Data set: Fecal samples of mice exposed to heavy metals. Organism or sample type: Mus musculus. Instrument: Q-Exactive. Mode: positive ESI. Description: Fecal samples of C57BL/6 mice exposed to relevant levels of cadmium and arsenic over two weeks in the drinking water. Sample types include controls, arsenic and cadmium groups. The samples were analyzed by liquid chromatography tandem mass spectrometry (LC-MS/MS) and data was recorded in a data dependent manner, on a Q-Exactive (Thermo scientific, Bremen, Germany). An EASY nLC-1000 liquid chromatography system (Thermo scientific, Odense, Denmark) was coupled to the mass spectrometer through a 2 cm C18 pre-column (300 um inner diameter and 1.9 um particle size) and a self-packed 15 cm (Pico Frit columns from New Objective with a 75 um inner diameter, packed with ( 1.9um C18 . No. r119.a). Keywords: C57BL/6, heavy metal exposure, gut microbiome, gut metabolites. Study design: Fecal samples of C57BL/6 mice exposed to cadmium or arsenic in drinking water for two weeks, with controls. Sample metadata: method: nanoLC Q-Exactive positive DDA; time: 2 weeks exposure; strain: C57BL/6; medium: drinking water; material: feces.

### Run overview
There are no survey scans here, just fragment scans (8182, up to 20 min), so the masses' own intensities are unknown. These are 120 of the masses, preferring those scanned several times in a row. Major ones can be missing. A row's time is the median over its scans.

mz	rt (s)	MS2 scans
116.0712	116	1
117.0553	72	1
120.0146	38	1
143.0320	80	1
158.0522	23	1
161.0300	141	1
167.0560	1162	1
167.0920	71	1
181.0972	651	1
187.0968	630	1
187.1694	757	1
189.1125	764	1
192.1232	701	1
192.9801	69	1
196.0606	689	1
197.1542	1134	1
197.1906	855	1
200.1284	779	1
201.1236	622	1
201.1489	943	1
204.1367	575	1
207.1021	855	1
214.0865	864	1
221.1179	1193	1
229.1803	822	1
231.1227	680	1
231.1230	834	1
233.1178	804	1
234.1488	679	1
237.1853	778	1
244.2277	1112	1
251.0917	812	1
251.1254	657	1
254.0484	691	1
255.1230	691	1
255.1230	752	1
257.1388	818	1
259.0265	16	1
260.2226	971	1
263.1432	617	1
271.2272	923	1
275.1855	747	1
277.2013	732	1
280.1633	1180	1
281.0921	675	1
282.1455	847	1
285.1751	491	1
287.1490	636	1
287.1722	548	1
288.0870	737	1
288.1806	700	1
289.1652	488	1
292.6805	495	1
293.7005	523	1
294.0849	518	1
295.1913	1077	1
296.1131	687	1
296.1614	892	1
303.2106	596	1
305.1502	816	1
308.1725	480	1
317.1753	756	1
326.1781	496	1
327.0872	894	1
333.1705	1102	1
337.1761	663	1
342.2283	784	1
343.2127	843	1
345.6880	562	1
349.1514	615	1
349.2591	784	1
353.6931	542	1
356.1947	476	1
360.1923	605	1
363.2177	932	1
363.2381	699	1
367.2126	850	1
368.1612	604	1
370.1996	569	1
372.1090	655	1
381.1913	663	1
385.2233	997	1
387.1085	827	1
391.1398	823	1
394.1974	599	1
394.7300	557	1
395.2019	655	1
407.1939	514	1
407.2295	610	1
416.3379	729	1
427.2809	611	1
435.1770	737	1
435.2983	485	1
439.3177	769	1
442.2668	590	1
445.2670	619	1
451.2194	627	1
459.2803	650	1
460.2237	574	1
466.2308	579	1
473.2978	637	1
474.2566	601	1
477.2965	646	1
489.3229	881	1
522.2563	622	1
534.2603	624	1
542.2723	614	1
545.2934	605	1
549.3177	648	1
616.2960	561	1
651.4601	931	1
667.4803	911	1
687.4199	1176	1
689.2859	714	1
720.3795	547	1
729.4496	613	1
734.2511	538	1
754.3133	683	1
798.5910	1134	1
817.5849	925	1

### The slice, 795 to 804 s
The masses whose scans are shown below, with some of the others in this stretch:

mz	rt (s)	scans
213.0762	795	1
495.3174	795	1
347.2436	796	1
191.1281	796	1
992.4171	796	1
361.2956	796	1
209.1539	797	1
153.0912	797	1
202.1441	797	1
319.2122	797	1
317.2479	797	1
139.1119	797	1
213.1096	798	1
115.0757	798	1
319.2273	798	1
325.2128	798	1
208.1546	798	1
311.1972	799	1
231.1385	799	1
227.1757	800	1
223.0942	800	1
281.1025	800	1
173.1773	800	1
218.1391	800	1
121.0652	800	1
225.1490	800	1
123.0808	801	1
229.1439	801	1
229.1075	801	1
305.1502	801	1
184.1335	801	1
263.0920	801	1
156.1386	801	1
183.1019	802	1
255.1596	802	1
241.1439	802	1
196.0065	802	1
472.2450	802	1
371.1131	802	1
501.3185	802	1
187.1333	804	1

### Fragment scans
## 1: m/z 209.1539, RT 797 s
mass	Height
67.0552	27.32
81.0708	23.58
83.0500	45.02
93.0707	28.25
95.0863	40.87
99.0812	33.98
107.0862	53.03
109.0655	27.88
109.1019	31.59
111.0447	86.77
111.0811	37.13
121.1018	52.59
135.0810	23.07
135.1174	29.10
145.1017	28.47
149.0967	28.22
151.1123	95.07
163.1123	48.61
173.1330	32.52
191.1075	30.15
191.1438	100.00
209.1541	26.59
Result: Ion formula C13H21O2+; adduct and structure open.
Fragment ions:
  209.1541 precursor
  191.1438 C13H19O+ (loss of H2O)
  173.1330 C13H17+ (loss of 2 H2O)
  163.1123 C11H15O+ (loss of C2H6O)
  151.1123 C10H15O+ (loss of C3H6O)
  149.0967 C10H13O+ (loss of C3H8O)
  145.1017 C11H13+
  135.1174 C10H15+ (loss of C3H6O2)
  135.0810 C9H11O+ (loss of C4H10O)
  121.1018 C9H13+ (loss of C4H8O2)
  111.0811 C7H11O+ (loss of C6H10O)
  111.0447 C6H7O2+ (loss of C7H14)
  109.1019 C8H13+ (loss of C5H8O2)
  109.0655 C7H9O+ (loss of C6H12O)
  107.0862 C8H11+ (loss of C5H10O2)
  99.0812 C6H11O+ (loss of C7H10O)
  95.0863 C7H11+ (loss of C6H10O2)
  93.0707 C7H9+ (loss of C6H12O2)
  83.0500 C5H7O+ (loss of C8H14O)
  81.0708 C6H9+ (loss of C7H12O2)
  67.0552 C5H7+ (loss of C8H14O2)
Ranked candidates for C13H20O2 [M+H]+:
  CC(=O)C=CC12OC1(C)CCCC2(C)C: 11%
  3,3,5-trimethyl-4-[(E)-3-oxobut-1-enyl]cyclohexan-1-one, CC(=O)C=CC1C(C)CC(=O)CC1(C)C: 3%
  not listed: 86%

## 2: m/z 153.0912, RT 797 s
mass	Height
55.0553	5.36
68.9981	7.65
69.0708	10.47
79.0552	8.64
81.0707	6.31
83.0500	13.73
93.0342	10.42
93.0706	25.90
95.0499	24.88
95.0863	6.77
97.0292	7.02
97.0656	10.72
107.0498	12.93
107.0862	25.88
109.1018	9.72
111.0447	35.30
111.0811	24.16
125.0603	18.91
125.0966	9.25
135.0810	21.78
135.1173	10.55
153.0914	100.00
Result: Ion formula C9H13O2+; adduct and structure open.
Fragment ions:
  153.0914 precursor
  135.0810 C9H11O+ (loss of H2O)
  125.0966 C8H13O+ (loss of CO)
  125.0603 C7H9O2+ (loss of C2H4)
  111.0811 C7H11O+ (loss of C2H2O)
  111.0447 C6H7O2+ (loss of C3H6)
  109.1018 C8H13+ (loss of CO2)
  107.0862 C8H11+ (loss of CH2O2)
  107.0498 C7H7O+ (loss of C2H6O)
  97.0656 C6H9O+ (loss of C3H4O)
  97.0292 C5H5O2+ (loss of C4H8)
  95.0863 C7H11+ (loss of C2H2O2)
  95.0499 C6H7O+ (loss of C3H6O)
  93.0706 C7H9+ (loss of C2H4O2)
  93.0342 C6H5O+ (loss of C3H8O)
  83.0500 C5H7O+ (loss of C4H6O)
  81.0707 C6H9+ (loss of C3H4O2)
  79.0552 C6H7+ (loss of C3H6O2)
  69.0708 C5H9+ (loss of C4H4O2)
  68.9981 C3HO2+ (loss of C6H12)
  55.0553 C4H7+ (loss of C5H6O2)

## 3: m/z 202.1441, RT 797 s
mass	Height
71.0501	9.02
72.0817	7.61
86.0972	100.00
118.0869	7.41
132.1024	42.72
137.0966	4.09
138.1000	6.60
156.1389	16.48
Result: Ion C10H20NO3+, likely [M+H]+ of C10H19NO3; structure open.
Fragment ions:
  156.1389 C9H18NO+ (loss of CH2O2)
  137.0966 C9H13O+
  132.1024 C6H14NO2+ (loss of C4H6O)
  118.0869 C5H12NO2+ (loss of C5H8O)
  86.0972 C5H12N+ (loss of C5H8O3)
  72.0817 C4H10N+ (loss of C6H10O3)
  71.0501 C4H7O+ (loss of C6H13NO2)

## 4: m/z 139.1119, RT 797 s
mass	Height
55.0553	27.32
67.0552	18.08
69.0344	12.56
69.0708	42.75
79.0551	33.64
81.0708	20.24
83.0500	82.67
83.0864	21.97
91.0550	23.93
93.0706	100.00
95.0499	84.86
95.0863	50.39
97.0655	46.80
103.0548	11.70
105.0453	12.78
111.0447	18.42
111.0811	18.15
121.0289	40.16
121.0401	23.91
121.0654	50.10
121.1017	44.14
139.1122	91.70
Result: Ion formula C9H15O+; adduct and structure open.
Fragment ions:
  139.1122 precursor
  121.1017 C9H13+ (loss of H2O)
  111.0811 C7H11O+ (loss of C2H4)
  97.0655 C6H9O+ (loss of C3H6)
  95.0863 C7H11+ (loss of C2H4O)
  95.0499 C6H7O+ (loss of C3H8)
  93.0706 C7H9+ (loss of C2H6O)
  91.0550 C7H7+
  83.0864 C6H11+ (loss of C3H4O)
  83.0500 C5H7O+ (loss of C4H8)
  81.0708 C6H9+ (loss of C3H6O)
  79.0551 C6H7+ (loss of C3H8O)
  69.0708 C5H9+ (loss of C4H6O)
  69.0344 C4H5O+ (loss of C5H10)
  67.0552 C5H7+ (loss of C4H8O)
  55.0553 C4H7+ (loss of C5H8O)

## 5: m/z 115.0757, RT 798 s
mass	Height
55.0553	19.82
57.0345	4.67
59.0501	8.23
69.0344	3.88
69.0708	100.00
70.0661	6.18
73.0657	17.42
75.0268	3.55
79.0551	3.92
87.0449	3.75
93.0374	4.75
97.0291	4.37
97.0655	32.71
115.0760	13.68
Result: Ion formula C6H11O2+; adduct and structure open. Likely class: Lactones.
Fragment ions:
  115.0760 precursor
  97.0655 C6H9O+ (loss of H2O)
  73.0657 C4H9O+ (loss of C2H2O)
  69.0708 C5H9+ (loss of CH2O2)
  59.0501 C3H7O+ (loss of C3H4O)
  57.0345 C3H5O+ (loss of C3H6O)
  55.0553 C4H7+ (loss of C2H4O2)

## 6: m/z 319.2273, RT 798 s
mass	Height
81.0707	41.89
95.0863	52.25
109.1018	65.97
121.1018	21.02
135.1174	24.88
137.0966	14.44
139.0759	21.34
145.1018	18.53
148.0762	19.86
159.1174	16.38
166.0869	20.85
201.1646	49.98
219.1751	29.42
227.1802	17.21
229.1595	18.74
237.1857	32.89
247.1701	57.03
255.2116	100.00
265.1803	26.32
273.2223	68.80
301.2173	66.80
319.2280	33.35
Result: Ion formula C20H31O3+; adduct and structure open.
Fragment ions:
  319.2280 precursor
  301.2173 C20H29O2+ (loss of H2O)
  273.2223 C19H29O+ (loss of CH2O2)
  265.1803 C16H25O3+ (loss of C4H6)
  255.2116 C19H27+ (loss of CH2O2 + H2O)
  247.1701 C16H23O2+ (loss of C4H8O)
  237.1857 C15H25O2+ (loss of C5H6O)
  229.1595 C16H21O+ (loss of C4H10O2)
  227.1802 C17H23+ (loss of C3H8O3)
  219.1751 C15H23O+ (loss of C5H8O2)
  201.1646 C15H21+ (loss of C5H10O3)
  159.1174 C12H15+ (loss of C8H16O3)
  145.1018 C11H13+ (loss of C9H18O3)
  139.0759 C8H11O2+ (loss of C12H20O)
  137.0966 C9H13O+ (loss of C11H18O2)
  135.1174 C10H15+ (loss of C10H16O3)
  121.1018 C9H13+ (loss of C11H18O3)
  109.1018 C8H13+
  95.0863 C7H11+
  81.0707 C6H9+

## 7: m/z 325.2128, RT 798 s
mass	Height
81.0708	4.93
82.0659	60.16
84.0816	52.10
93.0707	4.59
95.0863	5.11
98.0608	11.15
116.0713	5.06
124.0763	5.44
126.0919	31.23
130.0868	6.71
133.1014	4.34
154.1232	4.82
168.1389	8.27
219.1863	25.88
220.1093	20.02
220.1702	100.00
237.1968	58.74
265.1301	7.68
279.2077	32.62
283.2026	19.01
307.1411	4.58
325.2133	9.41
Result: Ion formula C17H29N2O4+; adduct and structure open.
Fragment ions:
  325.2133 precursor
  283.2026 C15H27N2O3+ (loss of C2H2O)
  279.2077 C16H27N2O2+ (loss of CH2O2)
  237.1968 C14H25N2O+ (loss of C3H4O3)
  220.1702 C14H22NO+ (loss of C3H7NO3)
  219.1863 C14H23N2+ (loss of C3H6O4)
  168.1389 C10H18NO+ (loss of C7H11NO3)
  154.1232 C9H16NO+ (loss of C8H13NO3)
  133.1014 C10H13+ (loss of C7H16N2O4)
  130.0868 C6H12NO2+ (loss of C11H17NO2)
  126.0919 C7H12NO+ (loss of C10H17NO3)
  124.0763 C7H10NO+
  116.0713 C5H10NO2+
  98.0608 C5H8NO+
  95.0863 C7H11+
  93.0707 C7H9+
  84.0816 C5H10N+
  82.0659 C5H8N+
  81.0708 C6H9+

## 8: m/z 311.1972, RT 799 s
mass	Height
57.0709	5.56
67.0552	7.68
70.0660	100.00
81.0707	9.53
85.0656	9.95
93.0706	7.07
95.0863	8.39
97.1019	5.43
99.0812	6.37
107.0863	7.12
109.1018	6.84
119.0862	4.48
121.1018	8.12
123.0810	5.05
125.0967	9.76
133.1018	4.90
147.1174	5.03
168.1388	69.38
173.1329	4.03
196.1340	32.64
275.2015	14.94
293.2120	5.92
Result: Ion C16H27N2O4+, likely [M+H]+ of C16H26N2O4; structure open.
Fragment ions:
  196.1340 C11H18NO2+ (loss of C5H9NO2)
  173.1329 C13H17+ (loss of C3H10N2O4)
  168.1388 C10H18NO+ (loss of C6H9NO3)
  147.1174 C11H15+ (loss of C5H12N2O4)
  133.1018 C10H13+ (loss of C6H14N2O4)
  125.0967 C8H13O+ (loss of C8H14N2O3)
  123.0810 C8H11O+ (loss of C8H16N2O3)
  121.1018 C9H13+ (loss of C7H14N2O4)
  119.0862 C9H11+ (loss of C7H16N2O4)
  109.1018 C8H13+
  107.0863 C8H11+
  99.0812 C6H11O+
  97.1019 C7H13+
  95.0863 C7H11+
  93.0706 C7H9+
  85.0656 C5H9O+
  81.0707 C6H9+
  70.0660 C4H8N+
  67.0552 C5H7+
  57.0709 C4H9+
Ranked candidates for C16H26N2O4 [M+H]+:
  CCCCCC(=O)N1CCCC1C(=O)N1CCCC1C(=O)O (in silico): 16%
  not listed: 84%

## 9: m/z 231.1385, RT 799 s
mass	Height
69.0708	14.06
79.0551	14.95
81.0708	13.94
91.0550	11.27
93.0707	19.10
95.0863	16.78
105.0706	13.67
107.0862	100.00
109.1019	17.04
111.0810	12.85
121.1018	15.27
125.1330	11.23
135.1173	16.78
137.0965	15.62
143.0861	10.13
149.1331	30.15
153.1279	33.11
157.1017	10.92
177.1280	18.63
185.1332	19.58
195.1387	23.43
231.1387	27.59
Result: Ion formula C15H19O2+; adduct and structure open.
Fragment ions:
  231.1387 precursor
  185.1332 C14H17+ (loss of CH2O2)
  177.1280 C12H17O+ (loss of C3H2O)
  157.1017 C12H13+ (loss of C3H6O2)
  149.1331 C11H17+ (loss of C4H2O2)
  143.0861 C11H11+ (loss of C4H8O2)
  137.0965 C9H13O+ (loss of C6H6O)
  135.1173 C10H15+ (loss of C5H4O2)
  121.1018 C9H13+ (loss of C6H6O2)
  111.0810 C7H11O+ (loss of C8H8O)
  109.1019 C8H13+ (loss of C7H6O2)
  107.0862 C8H11+ (loss of C7H8O2)
  105.0706 C8H9+ (loss of C7H10O2)
  95.0863 C7H11+ (loss of C8H8O2)
  93.0707 C7H9+ (loss of C8H10O2)
  91.0550 C7H7+ (loss of C8H12O2)
  81.0708 C6H9+ (loss of C9H10O2)
  79.0551 C6H7+ (loss of C9H12O2)
  69.0708 C5H9+ (loss of C10H10O2)

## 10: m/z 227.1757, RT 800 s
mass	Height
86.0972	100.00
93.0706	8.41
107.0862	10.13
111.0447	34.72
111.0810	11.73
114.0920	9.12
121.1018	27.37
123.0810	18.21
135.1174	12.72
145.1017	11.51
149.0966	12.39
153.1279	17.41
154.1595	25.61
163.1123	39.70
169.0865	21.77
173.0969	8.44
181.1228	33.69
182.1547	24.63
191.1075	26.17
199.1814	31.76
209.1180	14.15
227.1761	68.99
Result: Ion C12H23N2O2+, likely [M+H]+ of C12H22N2O2; structure open.
Fragment ions:
  227.1761 precursor
  199.1814 C11H23N2O+ (loss of CO)
  182.1547 C11H20NO+ (loss of CH3NO)
  181.1228 C11H17O2+ (loss of CH6N2)
  163.1123 C11H15O+
  154.1595 C10H20N+ (loss of C2H3NO2)
  153.1279 C10H17O+ (loss of C2H6N2O)
  149.0966 C10H13O+
  145.1017 C11H13+
  135.1174 C10H15+ (loss of C2H8N2O2)
  123.0810 C8H11O+ (loss of C4H12N2O)
  121.1018 C9H13+ (loss of C3H10N2O2)
  114.0920 C6H12NO+ (loss of C6H11NO)
  111.0810 C7H11O+ (loss of C5H12N2O)
  111.0447 C6H7O2+ (loss of C6H16N2)
  107.0862 C8H11+ (loss of C4H12N2O2)
  93.0706 C7H9+ (loss of C5H14N2O2)
  86.0972 C5H12N+ (loss of C7H11NO2)
Ranked candidates for C12H22N2O2 [M+H]+:
  Cyclo(L-leucyl-leucyl), CC(C)CC1NC(=O)C(CC(C)C)NC1=O: 10%
  cyclo(L-isoleucyl-isoleucyl), CCC(C)C1NC(=O)C(C(C)CC)NC1=O: 5%
  Cyclo-(Leu-Ile), CCC(C)C1N=C(O)C(CC(C)C)N=C1O: 4%
  not listed: 81%

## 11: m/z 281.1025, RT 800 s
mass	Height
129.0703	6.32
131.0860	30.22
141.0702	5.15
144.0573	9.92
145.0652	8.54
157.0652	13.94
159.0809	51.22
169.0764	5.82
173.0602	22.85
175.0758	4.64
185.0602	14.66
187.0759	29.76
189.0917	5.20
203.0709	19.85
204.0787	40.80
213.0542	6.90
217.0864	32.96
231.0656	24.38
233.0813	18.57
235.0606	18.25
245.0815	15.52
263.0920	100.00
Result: Ion C14H17O6+, likely [M+H]+ of C14H16O6; structure open.
Fragment ions:
  263.0920 C14H15O5+ (loss of H2O)
  245.0815 C14H13O4+ (loss of 2 H2O)
  235.0606 C12H11O5+ (loss of C2H6O)
  233.0813 C13H13O4+ (loss of CH4O2)
  231.0656 C13H11O4+
  217.0864 C13H13O3+ (loss of CH2O2 + H2O)
  204.0787 C12H12O3+•
  203.0709 C12H11O3+ (loss of C2H6O3)
  189.0917 C12H13O2+ (loss of C2H4O4)
  187.0759 C12H11O2+ (loss of C2H6O4)
  185.0602 C12H9O2+
  175.0758 C11H11O2+ (loss of C3H6O4)
  173.0602 C11H9O2+ (loss of C3H8O4)
  159.0809 C11H11O+ (loss of C3H6O5)
  157.0652 C11H9O+ (loss of C3H8O5)
  145.0652 C10H9O+ (loss of C4H8O5)
  141.0702 C11H9+ (loss of C3H8O6)
  131.0860 C10H11+ (loss of C4H6O6)
  129.0703 C10H9+ (loss of C4H8O6)

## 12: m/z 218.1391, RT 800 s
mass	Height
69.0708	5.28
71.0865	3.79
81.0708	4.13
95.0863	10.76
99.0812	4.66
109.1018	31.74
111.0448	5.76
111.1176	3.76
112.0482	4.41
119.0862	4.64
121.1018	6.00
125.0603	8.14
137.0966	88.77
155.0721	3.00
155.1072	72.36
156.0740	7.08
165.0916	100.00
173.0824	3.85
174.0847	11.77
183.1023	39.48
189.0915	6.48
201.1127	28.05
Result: Ion formula C10H20NO4+; adduct and structure open.
Fragment ions:
  201.1127 C10H17O4+ (loss of NH3)
  183.1023 C10H15O3+ (loss of H2O + NH3)
  165.0916 C10H13O2+ (loss of 2 H2O + NH3)
  155.1072 C9H15O2+ (loss of CH5NO2)
  137.0966 C9H13O+
  125.0603 C7H9O2+
  121.1018 C9H13+
  119.0862 C9H11+
  111.0448 C6H7O2+
  109.1018 C8H13+ (loss of C2H7NO4)
  99.0812 C6H11O+ (loss of C4H9NO3)
  95.0863 C7H11+ (loss of C3H9NO4)
  81.0708 C6H9+ (loss of C4H11NO4)
  69.0708 C5H9+ (loss of C5H11NO4)

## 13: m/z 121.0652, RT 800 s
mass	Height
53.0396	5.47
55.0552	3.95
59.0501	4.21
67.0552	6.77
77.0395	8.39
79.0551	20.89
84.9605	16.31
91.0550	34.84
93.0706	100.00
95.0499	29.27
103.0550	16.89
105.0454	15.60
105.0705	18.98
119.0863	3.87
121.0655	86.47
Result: Ion formula C8H9O+; adduct and structure open.
Fragment ions:
  121.0655 precursor
  103.0550 C8H7+ (loss of H2O)
  95.0499 C6H7O+ (loss of C2H2)
  93.0706 C7H9+ (loss of CO)
  91.0550 C7H7+ (loss of CH2O)
  79.0551 C6H7+ (loss of C2H2O)
  77.0395 C6H5+ (loss of C2H4O)
  67.0552 C5H7+ (loss of C3H2O)
  53.0396 C4H5+ (loss of C4H4O)

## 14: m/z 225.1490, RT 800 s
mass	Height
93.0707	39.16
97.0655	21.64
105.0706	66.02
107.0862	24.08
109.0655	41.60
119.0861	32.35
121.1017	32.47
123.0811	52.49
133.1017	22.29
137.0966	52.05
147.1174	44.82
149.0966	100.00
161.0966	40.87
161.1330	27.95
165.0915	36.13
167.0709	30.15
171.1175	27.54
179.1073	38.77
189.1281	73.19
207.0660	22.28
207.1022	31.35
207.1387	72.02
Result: Ion formula C13H21O3+; adduct and structure open.
Fragment ions:
  207.1387 C13H19O2+ (loss of H2O)
  189.1281 C13H17O+ (loss of 2 H2O)
  179.1073 C11H15O2+ (loss of C2H6O)
  171.1175 C13H15+ (loss of 3 H2O)
  167.0709 C9H11O3+ (loss of C4H10)
  165.0915 C10H13O2+ (loss of C3H8O)
  161.1330 C12H17+ (loss of CH2O2 + H2O)
  161.0966 C11H13O+
  149.0966 C10H13O+ (loss of C3H8O2)
  147.1174 C11H15+ (loss of C2H6O3)
  137.0966 C9H13O+ (loss of C4H8O2)
  133.1017 C10H13+ (loss of C3H8O3)
  123.0811 C8H11O+ (loss of C5H10O2)
  121.1017 C9H13+ (loss of C4H8O3)
  119.0861 C9H11+ (loss of C4H10O3)
  109.0655 C7H9O+ (loss of C6H12O2)
  107.0862 C8H11+ (loss of C5H10O3)
  105.0706 C8H9+ (loss of C5H12O3)
  97.0655 C6H9O+ (loss of C7H12O2)
  93.0707 C7H9+ (loss of C6H12O3)

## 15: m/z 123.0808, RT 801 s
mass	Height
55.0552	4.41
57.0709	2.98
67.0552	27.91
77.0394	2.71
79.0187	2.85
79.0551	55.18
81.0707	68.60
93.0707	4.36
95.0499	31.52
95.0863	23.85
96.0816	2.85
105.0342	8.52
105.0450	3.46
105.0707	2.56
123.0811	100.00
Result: Ion formula C8H11O+; adduct and structure open.
Fragment ions:
  123.0811 precursor
  95.0863 C7H11+ (loss of CO)
  95.0499 C6H7O+ (loss of C2H4)
  93.0707 C7H9+ (loss of CH2O)
  81.0707 C6H9+ (loss of C2H2O)
  79.0551 C6H7+ (loss of C2H4O)
  79.0187 C5H3O+ (loss of C3H8)
  67.0552 C5H7+ (loss of C3H4O)
  57.0709 C4H9+ (loss of C4H2O)
  55.0552 C4H7+ (loss of C4H4O)

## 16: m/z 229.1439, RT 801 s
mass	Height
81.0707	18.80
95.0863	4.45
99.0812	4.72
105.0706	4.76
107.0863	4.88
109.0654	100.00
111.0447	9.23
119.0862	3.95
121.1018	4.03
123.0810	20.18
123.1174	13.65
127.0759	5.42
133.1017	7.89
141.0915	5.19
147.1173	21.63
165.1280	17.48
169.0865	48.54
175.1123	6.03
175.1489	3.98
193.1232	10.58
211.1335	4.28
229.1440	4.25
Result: Ion C12H21O4+, likely [M+H]+ of C12H20O4; structure open.
Fragment ions:
  229.1440 precursor
  211.1335 C12H19O3+ (loss of H2O)
  193.1232 C12H17O2+ (loss of 2 H2O)
  175.1123 C12H15O+ (loss of 3 H2O)
  169.0865 C9H13O3+ (loss of C3H8O)
  165.1280 C11H17O+ (loss of CH2O2 + H2O)
  147.1173 C11H15+
  141.0915 C8H13O2+ (loss of C4H8O2)
  133.1017 C10H13+
  127.0759 C7H11O2+ (loss of C5H10O2)
  123.1174 C9H15+ (loss of C3H6O4)
  123.0810 C8H11O+ (loss of C4H10O3)
  121.1018 C9H13+ (loss of C3H8O4)
  111.0447 C6H7O2+ (loss of C6H14O2)
  109.0654 C7H9O+ (loss of C5H12O3)
  107.0863 C8H11+ (loss of C4H10O4)
  105.0706 C8H9+
  99.0812 C6H11O+ (loss of C6H10O3)
  95.0863 C7H11+ (loss of C5H10O4)
  81.0707 C6H9+ (loss of C6H12O4)

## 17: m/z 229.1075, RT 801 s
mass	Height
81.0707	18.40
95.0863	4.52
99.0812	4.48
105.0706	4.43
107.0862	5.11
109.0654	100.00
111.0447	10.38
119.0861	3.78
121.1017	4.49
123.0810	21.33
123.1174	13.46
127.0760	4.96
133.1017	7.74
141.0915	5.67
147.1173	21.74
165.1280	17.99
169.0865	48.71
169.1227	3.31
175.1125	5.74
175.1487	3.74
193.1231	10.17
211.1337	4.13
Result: Ion C11H17O5+, likely [M+H]+ of C11H16O5; structure open.
Fragment ions:
  169.0865 C9H13O3+ (loss of C2H4O2)
  141.0915 C8H13O2+ (loss of C3H4O3)
  133.1017 C10H13+ (loss of CH4O5)
  127.0760 C7H11O2+ (loss of C4H6O3)
  123.1174 C9H15+ (loss of C2H2O5)
  123.0810 C8H11O+ (loss of C3H6O4)
  121.1017 C9H13+ (loss of C2H4O5)
  111.0447 C6H7O2+ (loss of C5H10O3)
  109.0654 C7H9O+ (loss of C4H8O4)
  107.0862 C8H11+ (loss of C3H6O5)
  105.0706 C8H9+ (loss of C3H8O5)
  99.0812 C6H11O+ (loss of C5H6O4)
  95.0863 C7H11+ (loss of C4H6O5)
  81.0707 C6H9+ (loss of C5H8O5)

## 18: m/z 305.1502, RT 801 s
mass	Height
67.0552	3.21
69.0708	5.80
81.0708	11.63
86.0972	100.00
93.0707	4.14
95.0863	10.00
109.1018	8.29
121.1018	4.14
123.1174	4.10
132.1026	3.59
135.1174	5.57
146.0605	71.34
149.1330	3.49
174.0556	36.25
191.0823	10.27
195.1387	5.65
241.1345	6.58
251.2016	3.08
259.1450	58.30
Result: Ion C16H21N2O4+, likely [M+H]+ of C16H20N2O4; structure open.
Fragment ions:
  259.1450 C15H19N2O2+ (loss of CH2O2)
  241.1345 C15H17N2O+ (loss of CH2O2 + H2O)
  195.1387 C12H19O2+ (loss of C4H2N2O2)
  191.0823 C10H11N2O2+ (loss of C6H10O2)
  174.0556 C10H8NO2+ (loss of C6H13NO2)
  146.0605 C9H8NO+ (loss of C7H13NO3)
  135.1174 C10H15+ (loss of C6H6N2O4)
  123.1174 C9H15+ (loss of C7H6N2O4)
  121.1018 C9H13+ (loss of C7H8N2O4)
  109.1018 C8H13+ (loss of C8H8N2O4)
  95.0863 C7H11+
  93.0707 C7H9+
  86.0972 C5H12N+
  81.0708 C6H9+
  69.0708 C5H9+
Ranked candidates for C16H20N2O4 [M+H]+:
  CCC(C)C(NC(=O)CC1C(=O)Nc2ccccc21)C(=O)O (in silico): 12%
  not listed: 88%

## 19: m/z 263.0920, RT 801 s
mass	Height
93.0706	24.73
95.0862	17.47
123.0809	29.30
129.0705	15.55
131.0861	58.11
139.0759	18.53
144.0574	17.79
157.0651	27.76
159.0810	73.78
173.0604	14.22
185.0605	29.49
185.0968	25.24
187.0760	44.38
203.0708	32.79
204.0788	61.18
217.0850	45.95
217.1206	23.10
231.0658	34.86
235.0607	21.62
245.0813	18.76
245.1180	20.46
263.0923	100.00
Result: Elutes with scan 11, and together they fit one molecule, C14H16O6, as [M+H]+ there and [M+H-H2O]+ here. The ion is then C14H15O5+.
Fragment ions:
  263.0923 precursor
  245.0813 C14H13O4+ (loss of H2O)
  235.0607 C12H11O5+ (loss of C2H4)
  231.0658 C13H11O4+ (loss of CH4O)
  204.0788 C12H12O3+•
  203.0708 C12H11O3+ (loss of C2H4O2)
  187.0760 C12H11O2+ (loss of C2H4O3)
  185.0968 C13H13O+ (loss of CH2O4)
  185.0605 C12H9O2+ (loss of C2H6O3)
  173.0604 C11H9O2+ (loss of C3H6O3)
  159.0810 C11H11O+ (loss of C3H4O4)
  157.0651 C11H9O+ (loss of C3H6O4)
  144.0574 C10H8O+•
  139.0759 C8H11O2+ (loss of C6H4O3)
  131.0861 C10H11+ (loss of C4H4O5)
  129.0705 C10H9+ (loss of C4H6O5)
  123.0809 C8H11O+ (loss of C6H4O4)
  95.0862 C7H11+ (loss of C7H4O5)
  93.0706 C7H9+ (loss of C7H6O5)

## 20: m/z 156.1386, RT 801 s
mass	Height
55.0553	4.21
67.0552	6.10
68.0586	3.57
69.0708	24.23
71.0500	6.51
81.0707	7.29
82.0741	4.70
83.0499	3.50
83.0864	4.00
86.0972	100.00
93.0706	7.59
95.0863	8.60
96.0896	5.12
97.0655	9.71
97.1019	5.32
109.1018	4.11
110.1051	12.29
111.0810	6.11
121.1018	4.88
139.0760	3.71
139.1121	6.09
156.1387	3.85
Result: Ion formula C9H18NO+; adduct and structure open.
Fragment ions:
  156.1387 precursor
  139.1121 C9H15O+ (loss of NH3)
  121.1018 C9H13+ (loss of H2O + NH3)
  111.0810 C7H11O+ (loss of C2H7N)
  109.1018 C8H13+ (loss of CH5NO)
  97.1019 C7H13+ (loss of C2H5NO)
  97.0655 C6H9O+ (loss of C3H9N)
  95.0863 C7H11+ (loss of C2H7NO)
  93.0706 C7H9+
  86.0972 C5H12N+ (loss of C4H6O)
  81.0707 C6H9+ (loss of C3H9NO)
  71.0500 C4H7O+ (loss of C5H11N)
  69.0708 C5H9+ (loss of C4H9NO)
  67.0552 C5H7+ (loss of C4H11NO)
  55.0553 C4H7+ (loss of C5H11NO)

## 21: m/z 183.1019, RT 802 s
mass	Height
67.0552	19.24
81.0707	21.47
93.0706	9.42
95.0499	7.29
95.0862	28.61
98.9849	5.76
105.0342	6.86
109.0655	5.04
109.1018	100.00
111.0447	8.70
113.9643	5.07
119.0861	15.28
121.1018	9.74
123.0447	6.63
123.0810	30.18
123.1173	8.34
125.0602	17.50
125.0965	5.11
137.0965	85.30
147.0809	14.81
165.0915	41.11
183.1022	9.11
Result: Ion formula C10H15O3+; adduct and structure open.
Fragment ions:
  183.1022 precursor
  165.0915 C10H13O2+ (loss of H2O)
  147.0809 C10H11O+ (loss of 2 H2O)
  137.0965 C9H13O+ (loss of CH2O2)
  125.0965 C8H13O+ (loss of C2H2O2)
  125.0602 C7H9O2+ (loss of C3H6O)
  123.0810 C8H11O+ (loss of C2H4O2)
  123.0447 C7H7O2+ (loss of C3H8O)
  121.1018 C9H13+ (loss of CH2O3)
  119.0861 C9H11+ (loss of CH2O2 + H2O)
  111.0447 C6H7O2+ (loss of C4H8O)
  109.1018 C8H13+ (loss of C2H2O3)
  109.0655 C7H9O+ (loss of C3H6O2)
  105.0342 C7H5O+
  95.0862 C7H11+ (loss of C3H4O3)
  95.0499 C6H7O+ (loss of C4H8O2)
  93.0706 C7H9+ (loss of C3H6O3)
  81.0707 C6H9+ (loss of C4H6O3)
  67.0552 C5H7+ (loss of C5H8O3)

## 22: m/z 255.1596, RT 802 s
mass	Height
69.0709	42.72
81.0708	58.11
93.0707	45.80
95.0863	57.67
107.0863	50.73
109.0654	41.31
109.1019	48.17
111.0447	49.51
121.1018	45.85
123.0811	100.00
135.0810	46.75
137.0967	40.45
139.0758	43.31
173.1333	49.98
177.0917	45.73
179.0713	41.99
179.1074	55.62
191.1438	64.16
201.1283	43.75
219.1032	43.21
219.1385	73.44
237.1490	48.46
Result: Ion C14H23O4+, likely [M+H]+ of C14H22O4; structure open.
Fragment ions:
  237.1490 C14H21O3+ (loss of H2O)
  219.1385 C14H19O2+ (loss of 2 H2O)
  201.1283 C14H17O+ (loss of 3 H2O)
  191.1438 C13H19O+ (loss of CH2O2 + H2O)
  179.1074 C11H15O2+ (loss of C3H8O2)
  177.0917 C11H13O2+
  173.1333 C13H17+
  139.0758 C8H11O2+ (loss of C6H12O2)
  137.0967 C9H13O+ (loss of C5H10O3)
  135.0810 C9H11O+ (loss of C5H12O3)
  123.0811 C8H11O+ (loss of C6H12O3)
  121.1018 C9H13+ (loss of C5H10O4)
  111.0447 C6H7O2+ (loss of C8H16O2)
  109.1019 C8H13+ (loss of C6H10O4)
  109.0654 C7H9O+ (loss of C7H14O3)
  107.0863 C8H11+ (loss of C6H12O4)
  95.0863 C7H11+ (loss of C7H12O4)
  93.0707 C7H9+ (loss of C7H14O4)
  81.0708 C6H9+ (loss of C8H14O4)
  69.0709 C5H9+ (loss of C9H14O4)

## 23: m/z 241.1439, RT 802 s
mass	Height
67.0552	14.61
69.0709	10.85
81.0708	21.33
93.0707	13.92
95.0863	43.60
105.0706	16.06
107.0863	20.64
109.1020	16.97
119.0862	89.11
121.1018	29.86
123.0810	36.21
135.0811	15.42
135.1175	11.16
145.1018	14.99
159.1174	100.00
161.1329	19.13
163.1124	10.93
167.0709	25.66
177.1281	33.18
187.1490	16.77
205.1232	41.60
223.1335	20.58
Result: Ion C13H21O4+, likely [M+H]+ of C13H20O4; structure open.
Fragment ions:
  223.1335 C13H19O3+ (loss of H2O)
  205.1232 C13H17O2+ (loss of 2 H2O)
  177.1281 C12H17O+ (loss of CH2O2 + H2O)
  167.0709 C9H11O3+ (loss of C4H10O)
  163.1124 C11H15O+ (loss of C2H6O3)
  161.1329 C12H17+ (loss of CH4O4)
  159.1174 C12H15+
  145.1018 C11H13+
  135.1175 C10H15+ (loss of C3H6O4)
  135.0811 C9H11O+ (loss of C4H10O3)
  123.0810 C8H11O+ (loss of C5H10O3)
  121.1018 C9H13+ (loss of C4H8O4)
  119.0862 C9H11+ (loss of C4H10O4)
  109.1020 C8H13+ (loss of C5H8O4)
  107.0863 C8H11+ (loss of C5H10O4)
  105.0706 C8H9+ (loss of C5H12O4)
  95.0863 C7H11+ (loss of C6H10O4)
  93.0707 C7H9+ (loss of C6H12O4)
  81.0708 C6H9+ (loss of C7H12O4)
  69.0709 C5H9+ (loss of C8H12O4)
  67.0552 C5H7+ (loss of C8H14O4)

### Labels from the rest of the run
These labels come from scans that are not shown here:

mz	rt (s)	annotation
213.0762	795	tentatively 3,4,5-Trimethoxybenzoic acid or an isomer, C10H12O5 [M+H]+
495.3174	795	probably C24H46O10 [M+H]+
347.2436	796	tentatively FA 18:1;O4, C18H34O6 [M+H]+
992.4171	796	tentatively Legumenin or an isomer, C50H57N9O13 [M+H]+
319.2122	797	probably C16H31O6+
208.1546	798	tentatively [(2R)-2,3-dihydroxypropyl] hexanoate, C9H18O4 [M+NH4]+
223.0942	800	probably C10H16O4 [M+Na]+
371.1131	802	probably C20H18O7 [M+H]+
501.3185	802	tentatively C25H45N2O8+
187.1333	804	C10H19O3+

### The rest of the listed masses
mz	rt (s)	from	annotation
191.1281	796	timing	probably [M+H]+ of the molecule that gives 208.1546 (tentatively [(2R)-2,3-dihydroxypropyl] hexanoate)
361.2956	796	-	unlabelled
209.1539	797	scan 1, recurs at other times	C13H21O2+ (perhaps background, or a peak's tail)
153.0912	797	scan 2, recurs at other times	C9H13O2+ (perhaps background, or a peak's tail)
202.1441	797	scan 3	probably C10H19NO3 [M+H]+
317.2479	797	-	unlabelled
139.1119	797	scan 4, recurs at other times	C9H15O+ (perhaps background, or a peak's tail)
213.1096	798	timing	probably [M+Na]+ of the molecule that gives 208.1546 (tentatively [(2R)-2,3-dihydroxypropyl] hexanoate)
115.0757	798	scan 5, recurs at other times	C6H11O2+ (perhaps background, or a peak's tail)
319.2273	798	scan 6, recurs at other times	C20H31O3+ (perhaps background, or a peak's tail)
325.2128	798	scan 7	C17H29N2O4+
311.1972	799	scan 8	probably C16H26N2O4 [M+H]+
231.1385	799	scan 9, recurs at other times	C15H19O2+ (perhaps background, or a peak's tail)
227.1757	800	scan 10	probably C12H22N2O2 [M+H]+
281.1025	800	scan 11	probably C14H16O6 [M+H]+
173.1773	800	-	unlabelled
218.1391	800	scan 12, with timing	probably [M+NH4]+ of the molecule that gives 223.0942 (C10H16O4)
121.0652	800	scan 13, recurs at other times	C8H9O+ (perhaps background, or a peak's tail)
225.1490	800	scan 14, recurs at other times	C13H21O3+ (perhaps background, or a peak's tail)
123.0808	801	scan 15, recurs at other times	C8H11O+ (perhaps background, or a peak's tail)
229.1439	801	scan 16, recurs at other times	probably C12H20O4 [M+H]+ (perhaps background, or a peak's tail)
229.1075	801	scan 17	probably C11H16O5 [M+H]+
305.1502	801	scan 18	probably C16H20N2O4 [M+H]+
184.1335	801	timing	probably [M+H-H2O]+ of the molecule that gives 202.1441 (C10H19NO3)
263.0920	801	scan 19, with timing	probably [M+H-H2O]+ of the molecule that gives 281.1025 (C14H16O6)
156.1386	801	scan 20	C9H18NO+
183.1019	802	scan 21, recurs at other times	C10H15O3+ (perhaps background, or a peak's tail)
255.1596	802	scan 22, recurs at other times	probably C14H22O4 [M+H]+ (perhaps background, or a peak's tail)
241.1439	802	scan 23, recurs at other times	probably C13H20O4 [M+H]+ (perhaps background, or a peak's tail)
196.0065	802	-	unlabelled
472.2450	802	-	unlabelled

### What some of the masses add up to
- At 797 s, 2 masses probably come from one molecule, C10H19NO3: 202.1441 [M+H]+ and 184.1335 [M+H-H2O]+.
- At 798 s, 3 masses probably come from one molecule, tentatively [(2R)-2,3-dihydroxypropyl] hexanoate (C9H18O4): 208.1546 [M+NH4]+, 191.1281 [M+H]+ and 213.1096 [M+Na]+.
- At 800 s, 2 masses probably come from one molecule, C10H16O4: 223.0942 [M+Na]+ and 218.1391 [M+NH4]+.
- At 800 s, 2 masses probably come from one molecule, C14H16O6: 281.1025 [M+H]+ and 263.0920 [M+H-H2O]+.